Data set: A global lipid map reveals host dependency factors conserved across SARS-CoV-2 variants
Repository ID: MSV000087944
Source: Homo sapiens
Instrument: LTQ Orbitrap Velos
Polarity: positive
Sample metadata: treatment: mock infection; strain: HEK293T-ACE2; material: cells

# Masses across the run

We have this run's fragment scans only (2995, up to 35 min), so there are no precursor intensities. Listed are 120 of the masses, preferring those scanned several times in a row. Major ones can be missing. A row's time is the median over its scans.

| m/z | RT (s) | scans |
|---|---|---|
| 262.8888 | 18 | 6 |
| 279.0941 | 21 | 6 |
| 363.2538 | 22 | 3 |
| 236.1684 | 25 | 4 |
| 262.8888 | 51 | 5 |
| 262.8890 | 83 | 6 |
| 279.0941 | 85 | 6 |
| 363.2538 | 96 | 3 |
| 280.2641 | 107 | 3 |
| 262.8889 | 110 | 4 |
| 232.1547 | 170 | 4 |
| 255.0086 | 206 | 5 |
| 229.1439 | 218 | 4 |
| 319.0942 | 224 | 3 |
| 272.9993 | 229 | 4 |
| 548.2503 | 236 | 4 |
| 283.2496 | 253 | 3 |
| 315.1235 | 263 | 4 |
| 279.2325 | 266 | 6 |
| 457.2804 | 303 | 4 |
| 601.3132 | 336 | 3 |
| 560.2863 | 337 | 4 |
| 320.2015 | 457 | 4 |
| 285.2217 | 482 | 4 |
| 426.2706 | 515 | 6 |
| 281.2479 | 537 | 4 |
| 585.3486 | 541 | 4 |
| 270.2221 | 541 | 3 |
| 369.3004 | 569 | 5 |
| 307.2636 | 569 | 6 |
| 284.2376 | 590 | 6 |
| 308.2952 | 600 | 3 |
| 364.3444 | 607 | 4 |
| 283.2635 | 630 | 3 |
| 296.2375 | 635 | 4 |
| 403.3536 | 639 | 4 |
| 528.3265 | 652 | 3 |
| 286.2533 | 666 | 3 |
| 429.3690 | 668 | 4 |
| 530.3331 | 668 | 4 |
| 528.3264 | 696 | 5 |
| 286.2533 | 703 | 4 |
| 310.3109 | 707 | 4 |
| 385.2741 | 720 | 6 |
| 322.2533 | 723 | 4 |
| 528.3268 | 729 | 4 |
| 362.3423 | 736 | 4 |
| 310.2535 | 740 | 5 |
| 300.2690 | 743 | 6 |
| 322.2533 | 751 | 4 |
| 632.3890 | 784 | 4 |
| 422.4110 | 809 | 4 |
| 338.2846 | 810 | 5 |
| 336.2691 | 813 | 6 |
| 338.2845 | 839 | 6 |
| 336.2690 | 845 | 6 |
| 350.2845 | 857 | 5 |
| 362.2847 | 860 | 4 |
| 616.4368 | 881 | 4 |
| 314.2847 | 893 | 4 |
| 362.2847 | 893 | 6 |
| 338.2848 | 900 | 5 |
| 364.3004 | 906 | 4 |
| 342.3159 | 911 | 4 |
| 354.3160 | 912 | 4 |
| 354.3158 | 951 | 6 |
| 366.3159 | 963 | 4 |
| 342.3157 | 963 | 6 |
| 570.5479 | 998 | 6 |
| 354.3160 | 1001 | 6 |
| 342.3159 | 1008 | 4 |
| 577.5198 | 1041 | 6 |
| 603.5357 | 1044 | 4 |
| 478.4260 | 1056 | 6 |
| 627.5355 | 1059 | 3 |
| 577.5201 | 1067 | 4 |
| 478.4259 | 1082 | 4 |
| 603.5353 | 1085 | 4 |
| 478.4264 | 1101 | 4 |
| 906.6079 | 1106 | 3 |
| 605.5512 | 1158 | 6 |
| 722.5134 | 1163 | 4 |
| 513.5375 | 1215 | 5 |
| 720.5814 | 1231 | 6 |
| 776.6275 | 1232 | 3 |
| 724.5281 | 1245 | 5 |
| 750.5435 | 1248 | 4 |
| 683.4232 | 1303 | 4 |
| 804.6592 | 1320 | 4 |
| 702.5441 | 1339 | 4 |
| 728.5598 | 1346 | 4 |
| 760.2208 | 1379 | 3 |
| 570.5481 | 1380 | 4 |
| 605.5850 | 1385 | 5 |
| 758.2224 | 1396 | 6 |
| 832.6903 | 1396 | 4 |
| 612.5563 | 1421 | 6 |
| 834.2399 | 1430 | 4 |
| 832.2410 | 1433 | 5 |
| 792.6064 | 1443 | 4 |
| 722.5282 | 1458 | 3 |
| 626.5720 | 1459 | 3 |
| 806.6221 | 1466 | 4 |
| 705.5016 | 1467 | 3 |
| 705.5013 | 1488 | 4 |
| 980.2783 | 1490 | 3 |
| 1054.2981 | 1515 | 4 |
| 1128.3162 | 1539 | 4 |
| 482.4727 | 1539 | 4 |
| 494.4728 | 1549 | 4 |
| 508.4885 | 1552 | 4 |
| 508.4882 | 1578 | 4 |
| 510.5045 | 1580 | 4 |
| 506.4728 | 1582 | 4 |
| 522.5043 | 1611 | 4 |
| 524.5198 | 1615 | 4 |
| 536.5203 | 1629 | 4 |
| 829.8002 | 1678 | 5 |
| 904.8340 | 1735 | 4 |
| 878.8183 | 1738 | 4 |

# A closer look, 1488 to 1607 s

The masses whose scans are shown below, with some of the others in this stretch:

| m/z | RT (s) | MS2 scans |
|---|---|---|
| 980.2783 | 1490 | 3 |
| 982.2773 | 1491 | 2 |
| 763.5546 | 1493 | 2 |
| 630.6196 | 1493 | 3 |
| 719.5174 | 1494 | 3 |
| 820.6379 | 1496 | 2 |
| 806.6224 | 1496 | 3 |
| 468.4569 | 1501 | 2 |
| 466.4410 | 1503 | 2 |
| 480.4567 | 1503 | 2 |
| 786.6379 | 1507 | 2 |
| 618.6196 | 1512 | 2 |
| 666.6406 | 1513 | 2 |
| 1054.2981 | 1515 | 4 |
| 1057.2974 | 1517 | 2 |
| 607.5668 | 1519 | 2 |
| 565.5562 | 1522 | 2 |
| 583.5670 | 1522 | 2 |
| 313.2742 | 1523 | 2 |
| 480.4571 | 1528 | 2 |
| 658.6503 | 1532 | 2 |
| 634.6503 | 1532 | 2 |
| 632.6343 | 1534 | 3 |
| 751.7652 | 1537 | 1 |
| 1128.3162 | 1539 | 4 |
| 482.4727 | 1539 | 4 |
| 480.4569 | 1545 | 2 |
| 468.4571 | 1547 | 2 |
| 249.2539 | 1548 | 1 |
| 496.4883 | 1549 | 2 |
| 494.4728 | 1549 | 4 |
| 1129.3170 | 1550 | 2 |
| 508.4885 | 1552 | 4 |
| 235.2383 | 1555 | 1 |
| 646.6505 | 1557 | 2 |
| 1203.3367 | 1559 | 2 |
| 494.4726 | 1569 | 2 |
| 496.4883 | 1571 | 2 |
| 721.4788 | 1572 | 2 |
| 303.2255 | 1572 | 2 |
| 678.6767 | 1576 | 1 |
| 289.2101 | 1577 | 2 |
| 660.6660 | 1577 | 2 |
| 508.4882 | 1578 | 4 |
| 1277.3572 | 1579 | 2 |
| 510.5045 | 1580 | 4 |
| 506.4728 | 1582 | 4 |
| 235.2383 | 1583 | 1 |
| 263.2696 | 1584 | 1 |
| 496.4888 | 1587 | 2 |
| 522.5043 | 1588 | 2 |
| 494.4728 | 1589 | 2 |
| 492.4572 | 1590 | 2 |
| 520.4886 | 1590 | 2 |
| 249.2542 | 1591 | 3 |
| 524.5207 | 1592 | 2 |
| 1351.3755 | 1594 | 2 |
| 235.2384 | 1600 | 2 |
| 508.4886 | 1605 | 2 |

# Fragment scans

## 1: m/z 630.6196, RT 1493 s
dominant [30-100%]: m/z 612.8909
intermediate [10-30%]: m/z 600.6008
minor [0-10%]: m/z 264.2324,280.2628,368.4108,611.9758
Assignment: The ion is C42H80NO2+. This scan alone may not settle the call. Much of the strong signal is not assigned to this ion.

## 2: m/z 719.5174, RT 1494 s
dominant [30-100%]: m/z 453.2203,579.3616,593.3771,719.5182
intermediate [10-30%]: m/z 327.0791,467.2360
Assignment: Best ion formula, uncertain: C46H72O4P+. This scan alone may not settle the call. Confidence 0.72.
Peak assignments: 719.5182 C46H72O4P+ (precursor); 593.3771 C37H54O4P+; 579.3616 C36H52O4P+; 467.2360 C28H36O4P+; 453.2203 C27H34O4P+; 327.0791 C18H16O4P+

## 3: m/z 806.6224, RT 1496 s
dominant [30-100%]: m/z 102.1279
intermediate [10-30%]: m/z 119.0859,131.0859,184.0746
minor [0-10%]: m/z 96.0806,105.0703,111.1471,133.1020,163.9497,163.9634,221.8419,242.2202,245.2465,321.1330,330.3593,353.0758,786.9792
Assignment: Small ions: 133.1020 C10H13+, 131.0859 C10H11+, 119.0859 C9H11+, 105.0703 C8H9+, 102.1279 C6H16N+.

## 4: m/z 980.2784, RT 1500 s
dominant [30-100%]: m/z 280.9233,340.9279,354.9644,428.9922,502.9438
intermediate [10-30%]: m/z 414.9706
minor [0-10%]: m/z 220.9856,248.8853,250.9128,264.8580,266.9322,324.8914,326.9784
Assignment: Likely siloxane background ion. This scan alone may not settle the call. Confidence 0.93.

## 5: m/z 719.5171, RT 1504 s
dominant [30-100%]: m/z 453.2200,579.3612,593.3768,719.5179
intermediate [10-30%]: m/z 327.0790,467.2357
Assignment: Best ion formula, uncertain: C46H72O4P+. This scan alone may not settle the call. Confidence 0.72.
Peak assignments: 719.5179 C46H72O4P+ (precursor); 593.3768 C37H54O4P+; 579.3612 C36H52O4P+; 467.2357 C28H36O4P+; 453.2200 C27H34O4P+; 327.0790 C18H16O4P+

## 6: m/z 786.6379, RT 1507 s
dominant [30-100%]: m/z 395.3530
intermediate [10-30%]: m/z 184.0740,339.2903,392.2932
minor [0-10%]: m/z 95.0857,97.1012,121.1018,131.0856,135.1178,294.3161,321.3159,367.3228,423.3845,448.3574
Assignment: A weak lead: PE O-40:2, C45H88NO7P, [M+H]+. Confidence 0.61.
Peak assignments: 423.3845 C27H51O3+; 395.3530 C25H47O3+; 392.2932 C20H43NO4P+; 339.2903 C21H39O3+; 294.3161 C20H40N+; 184.0740 C5H15NO4P+

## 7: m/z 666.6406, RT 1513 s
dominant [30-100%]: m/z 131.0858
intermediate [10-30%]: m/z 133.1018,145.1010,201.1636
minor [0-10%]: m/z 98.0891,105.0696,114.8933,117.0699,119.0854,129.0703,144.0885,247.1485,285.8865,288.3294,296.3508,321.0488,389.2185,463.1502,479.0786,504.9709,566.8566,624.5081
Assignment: Best ion formula, uncertain: C42H84NO4+. Confidence 0.87.
Peak assignments: 201.1636 C15H21+; 145.1010 C11H13+; 133.1018 C10H13+; 131.0858 C10H11+; 129.0703 C10H9+; 119.0854 C9H11+; 117.0699 C9H9+; 105.0696 C8H9+

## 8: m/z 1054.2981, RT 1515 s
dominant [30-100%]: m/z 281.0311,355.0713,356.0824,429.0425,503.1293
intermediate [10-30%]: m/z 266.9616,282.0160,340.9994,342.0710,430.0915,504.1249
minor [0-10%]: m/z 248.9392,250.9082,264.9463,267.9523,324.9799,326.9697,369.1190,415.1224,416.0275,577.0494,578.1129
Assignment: Likely siloxane background ion. This scan alone may not settle the call. Confidence 0.93.

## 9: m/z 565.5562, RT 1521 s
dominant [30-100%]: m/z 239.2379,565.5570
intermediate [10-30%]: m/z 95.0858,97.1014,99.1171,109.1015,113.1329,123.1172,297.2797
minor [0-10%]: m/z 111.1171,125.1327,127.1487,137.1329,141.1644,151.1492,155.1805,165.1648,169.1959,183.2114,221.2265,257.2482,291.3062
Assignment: Best ion formula, uncertain: C37H73O3+. Another ion of the same compound would help confirm this. Confidence 0.71.
Peak assignments: 565.5570 C37H73O3+ (precursor); 297.2797 C19H37O2+; 291.3062 C21H39+; 257.2482 C16H33O2+; 239.2379 C16H31O+; 221.2265 C16H29+; 183.2114 C13H27+; 169.1959 C12H25+; 165.1648 C12H21+; 155.1805 C11H23+; 151.1492 C11H19+; 141.1644 C10H21+; 137.1329 C10H17+; 127.1487 C9H19+; 125.1327 C9H17+; 123.1172 C9H15+; 113.1329 C8H17+; 111.1171 C8H15+; 109.1015 C8H13+; 99.1171 C7H15+; 97.1014 C7H13+; 95.0858 C7H11+

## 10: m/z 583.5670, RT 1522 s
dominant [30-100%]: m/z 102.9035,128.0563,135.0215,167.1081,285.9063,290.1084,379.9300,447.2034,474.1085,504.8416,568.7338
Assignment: The ion is C37H75O4+. This scan alone may not settle the call.

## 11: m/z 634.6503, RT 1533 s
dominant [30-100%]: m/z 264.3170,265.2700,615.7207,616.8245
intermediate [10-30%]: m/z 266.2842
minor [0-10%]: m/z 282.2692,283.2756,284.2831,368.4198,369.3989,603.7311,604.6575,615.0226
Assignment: Best ion formula, uncertain: C42H84NO2+. Much of the strong signal is not assigned to this ion.

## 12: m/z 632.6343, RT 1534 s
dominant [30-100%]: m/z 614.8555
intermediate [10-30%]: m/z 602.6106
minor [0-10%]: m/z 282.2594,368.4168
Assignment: The ion is C42H82NO2+. This scan alone may not settle the call. Much of the strong signal is not assigned to this ion.

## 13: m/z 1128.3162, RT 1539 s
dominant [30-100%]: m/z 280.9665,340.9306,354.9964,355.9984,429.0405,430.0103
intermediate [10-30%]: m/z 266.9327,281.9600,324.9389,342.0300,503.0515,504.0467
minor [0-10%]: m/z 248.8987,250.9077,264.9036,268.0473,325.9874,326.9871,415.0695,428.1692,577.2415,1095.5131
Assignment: Likely siloxane background ion. This scan alone may not settle the call. Confidence 0.93.

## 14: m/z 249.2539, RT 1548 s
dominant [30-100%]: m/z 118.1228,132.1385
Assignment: Small ions: 132.1385 C7H18NO+, 118.1228 C6H16NO+.

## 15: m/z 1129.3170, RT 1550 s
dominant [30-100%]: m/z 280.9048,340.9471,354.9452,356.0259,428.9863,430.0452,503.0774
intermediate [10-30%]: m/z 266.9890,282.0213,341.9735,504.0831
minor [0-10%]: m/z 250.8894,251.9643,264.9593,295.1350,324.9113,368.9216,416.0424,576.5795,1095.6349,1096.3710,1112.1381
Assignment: Likely siloxane background ion. This scan alone may not settle the call. Confidence 0.93.

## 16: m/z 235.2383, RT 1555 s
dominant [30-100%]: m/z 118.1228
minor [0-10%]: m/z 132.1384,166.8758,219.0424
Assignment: Best ion formula, uncertain: C12H31N2O2+. Confidence 0.54.
Peak assignments: 118.1228 C6H16NO+

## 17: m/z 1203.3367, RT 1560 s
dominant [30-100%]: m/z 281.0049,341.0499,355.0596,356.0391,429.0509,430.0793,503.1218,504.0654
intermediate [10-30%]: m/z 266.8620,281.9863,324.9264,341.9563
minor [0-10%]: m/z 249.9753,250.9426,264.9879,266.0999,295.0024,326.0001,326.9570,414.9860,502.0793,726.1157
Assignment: Likely siloxane background ion. This scan alone may not settle the call. Confidence 0.93.

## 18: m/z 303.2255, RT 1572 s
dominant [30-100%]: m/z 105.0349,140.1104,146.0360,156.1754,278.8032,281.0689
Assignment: Best ion formula, uncertain: C13H32N2NaO4+. Another ion of the same compound would help confirm this.

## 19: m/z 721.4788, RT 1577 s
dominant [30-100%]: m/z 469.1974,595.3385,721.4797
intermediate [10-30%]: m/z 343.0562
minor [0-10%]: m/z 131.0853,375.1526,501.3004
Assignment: Ranked ion formulas (unconfirmed): C39H71NaO8P+, score 0.75. The first would be C39H71O8P as [M+Na]+. If C39H71NaO8P+: fragment formulas: 595.3385 C30H53NaO8P+, 469.1974 C21H35NaO8P+.

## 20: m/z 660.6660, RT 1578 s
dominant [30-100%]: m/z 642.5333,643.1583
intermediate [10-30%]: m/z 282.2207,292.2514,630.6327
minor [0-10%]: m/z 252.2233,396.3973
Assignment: The ion is C44H86NO2+. This scan alone may not settle the call. Much of the strong signal is not assigned to this ion.

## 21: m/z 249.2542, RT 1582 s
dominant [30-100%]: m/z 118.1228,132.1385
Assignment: Small ions: 132.1385 C7H18NO+, 118.1228 C6H16NO+.

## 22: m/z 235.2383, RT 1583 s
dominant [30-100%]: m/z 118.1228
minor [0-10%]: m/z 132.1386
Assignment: Best ion formula, uncertain: C12H31N2O2+. Confidence 0.88.
Peak assignments: 132.1386 C7H18NO+; 118.1228 C6H16NO+

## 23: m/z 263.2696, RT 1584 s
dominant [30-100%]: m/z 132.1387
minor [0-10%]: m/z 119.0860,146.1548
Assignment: Best ion formula, uncertain: C14H35N2O2+. Confidence 0.81.
Peak assignments: 146.1548 C8H20NO+; 132.1387 C7H18NO+

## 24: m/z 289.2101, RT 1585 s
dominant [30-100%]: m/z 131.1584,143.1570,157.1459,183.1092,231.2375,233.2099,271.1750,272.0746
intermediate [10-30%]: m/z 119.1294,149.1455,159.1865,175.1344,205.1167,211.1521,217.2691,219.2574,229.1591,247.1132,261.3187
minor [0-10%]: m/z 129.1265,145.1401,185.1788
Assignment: Small ions: 119.1294 C4H15N4+.

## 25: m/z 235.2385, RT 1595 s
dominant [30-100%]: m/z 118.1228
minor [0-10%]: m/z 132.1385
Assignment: Best ion formula, uncertain: C12H31N2O2+. Confidence 0.71.
Peak assignments: 132.1385 C7H18NO+; 118.1228 C6H16NO+

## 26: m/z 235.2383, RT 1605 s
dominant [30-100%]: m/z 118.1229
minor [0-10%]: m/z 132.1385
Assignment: Best ion formula, uncertain: C12H31N2O2+. Confidence 0.71.
Peak assignments: 132.1385 C7H18NO+; 118.1229 C6H16NO+

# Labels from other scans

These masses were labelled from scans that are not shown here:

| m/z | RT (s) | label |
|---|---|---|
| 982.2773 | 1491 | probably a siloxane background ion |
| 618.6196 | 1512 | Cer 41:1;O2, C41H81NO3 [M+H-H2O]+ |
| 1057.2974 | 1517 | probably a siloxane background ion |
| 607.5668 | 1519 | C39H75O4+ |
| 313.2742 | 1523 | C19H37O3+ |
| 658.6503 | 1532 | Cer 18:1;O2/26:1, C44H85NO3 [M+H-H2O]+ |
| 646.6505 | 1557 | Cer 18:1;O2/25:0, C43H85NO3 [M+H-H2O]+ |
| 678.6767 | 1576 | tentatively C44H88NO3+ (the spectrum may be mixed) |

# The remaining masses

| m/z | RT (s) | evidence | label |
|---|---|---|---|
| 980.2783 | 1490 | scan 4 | probably a siloxane background ion |
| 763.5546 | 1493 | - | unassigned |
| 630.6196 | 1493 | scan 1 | probably C42H80NO2+ (the spectrum may be mixed) |
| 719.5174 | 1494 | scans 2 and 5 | tentatively C46H72O4P+ |
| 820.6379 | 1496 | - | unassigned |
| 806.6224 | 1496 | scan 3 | unassigned |
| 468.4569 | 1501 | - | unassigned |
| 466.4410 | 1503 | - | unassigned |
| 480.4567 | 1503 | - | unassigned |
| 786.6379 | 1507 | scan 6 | tentatively PE O-40:2, C45H88NO7P [M+H]+ |
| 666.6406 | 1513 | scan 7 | tentatively C42H84NO4+ |
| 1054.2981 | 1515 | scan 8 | probably a siloxane background ion |
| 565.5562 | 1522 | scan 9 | tentatively C37H73O3+ |
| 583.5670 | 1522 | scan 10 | probably C37H75O4+ |
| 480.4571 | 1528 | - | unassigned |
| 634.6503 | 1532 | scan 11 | tentatively C42H84NO2+ (the spectrum may be mixed) |
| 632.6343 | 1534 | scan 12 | probably C42H82NO2+ (the spectrum may be mixed) |
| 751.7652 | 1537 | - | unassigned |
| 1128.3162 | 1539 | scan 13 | probably a siloxane background ion |
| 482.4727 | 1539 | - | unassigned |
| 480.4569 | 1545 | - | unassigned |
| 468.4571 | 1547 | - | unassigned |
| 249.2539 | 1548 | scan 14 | unassigned |
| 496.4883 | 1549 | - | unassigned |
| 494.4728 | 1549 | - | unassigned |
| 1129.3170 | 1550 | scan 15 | probably a siloxane background ion |
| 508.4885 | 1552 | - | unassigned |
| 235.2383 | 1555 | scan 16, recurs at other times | tentatively C12H31N2O2+ (perhaps background, or a peak's tail) |
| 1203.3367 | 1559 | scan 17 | probably a siloxane background ion |
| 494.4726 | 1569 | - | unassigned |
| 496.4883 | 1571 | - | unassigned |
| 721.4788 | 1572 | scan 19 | unassigned |
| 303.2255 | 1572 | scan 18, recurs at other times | tentatively C13H32N2NaO4+ (perhaps background, or a peak's tail) |
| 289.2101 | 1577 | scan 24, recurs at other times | unassigned (perhaps background, or a peak's tail) |
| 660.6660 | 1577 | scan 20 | probably C44H86NO2+ (the spectrum may be mixed) |
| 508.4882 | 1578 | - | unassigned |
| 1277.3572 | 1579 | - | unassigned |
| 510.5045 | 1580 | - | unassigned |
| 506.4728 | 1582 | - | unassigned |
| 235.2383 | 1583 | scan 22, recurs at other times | tentatively C12H31N2O2+ (perhaps background, or a peak's tail) |
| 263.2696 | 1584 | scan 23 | tentatively C14H35N2O2+ |
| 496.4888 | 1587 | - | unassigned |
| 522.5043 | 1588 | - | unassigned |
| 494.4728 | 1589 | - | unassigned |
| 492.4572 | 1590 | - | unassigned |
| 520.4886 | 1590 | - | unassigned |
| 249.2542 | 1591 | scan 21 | unassigned |
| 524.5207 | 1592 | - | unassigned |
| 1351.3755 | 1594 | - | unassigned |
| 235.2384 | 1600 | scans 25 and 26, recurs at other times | tentatively C12H31N2O2+ (perhaps background, or a peak's tail) |
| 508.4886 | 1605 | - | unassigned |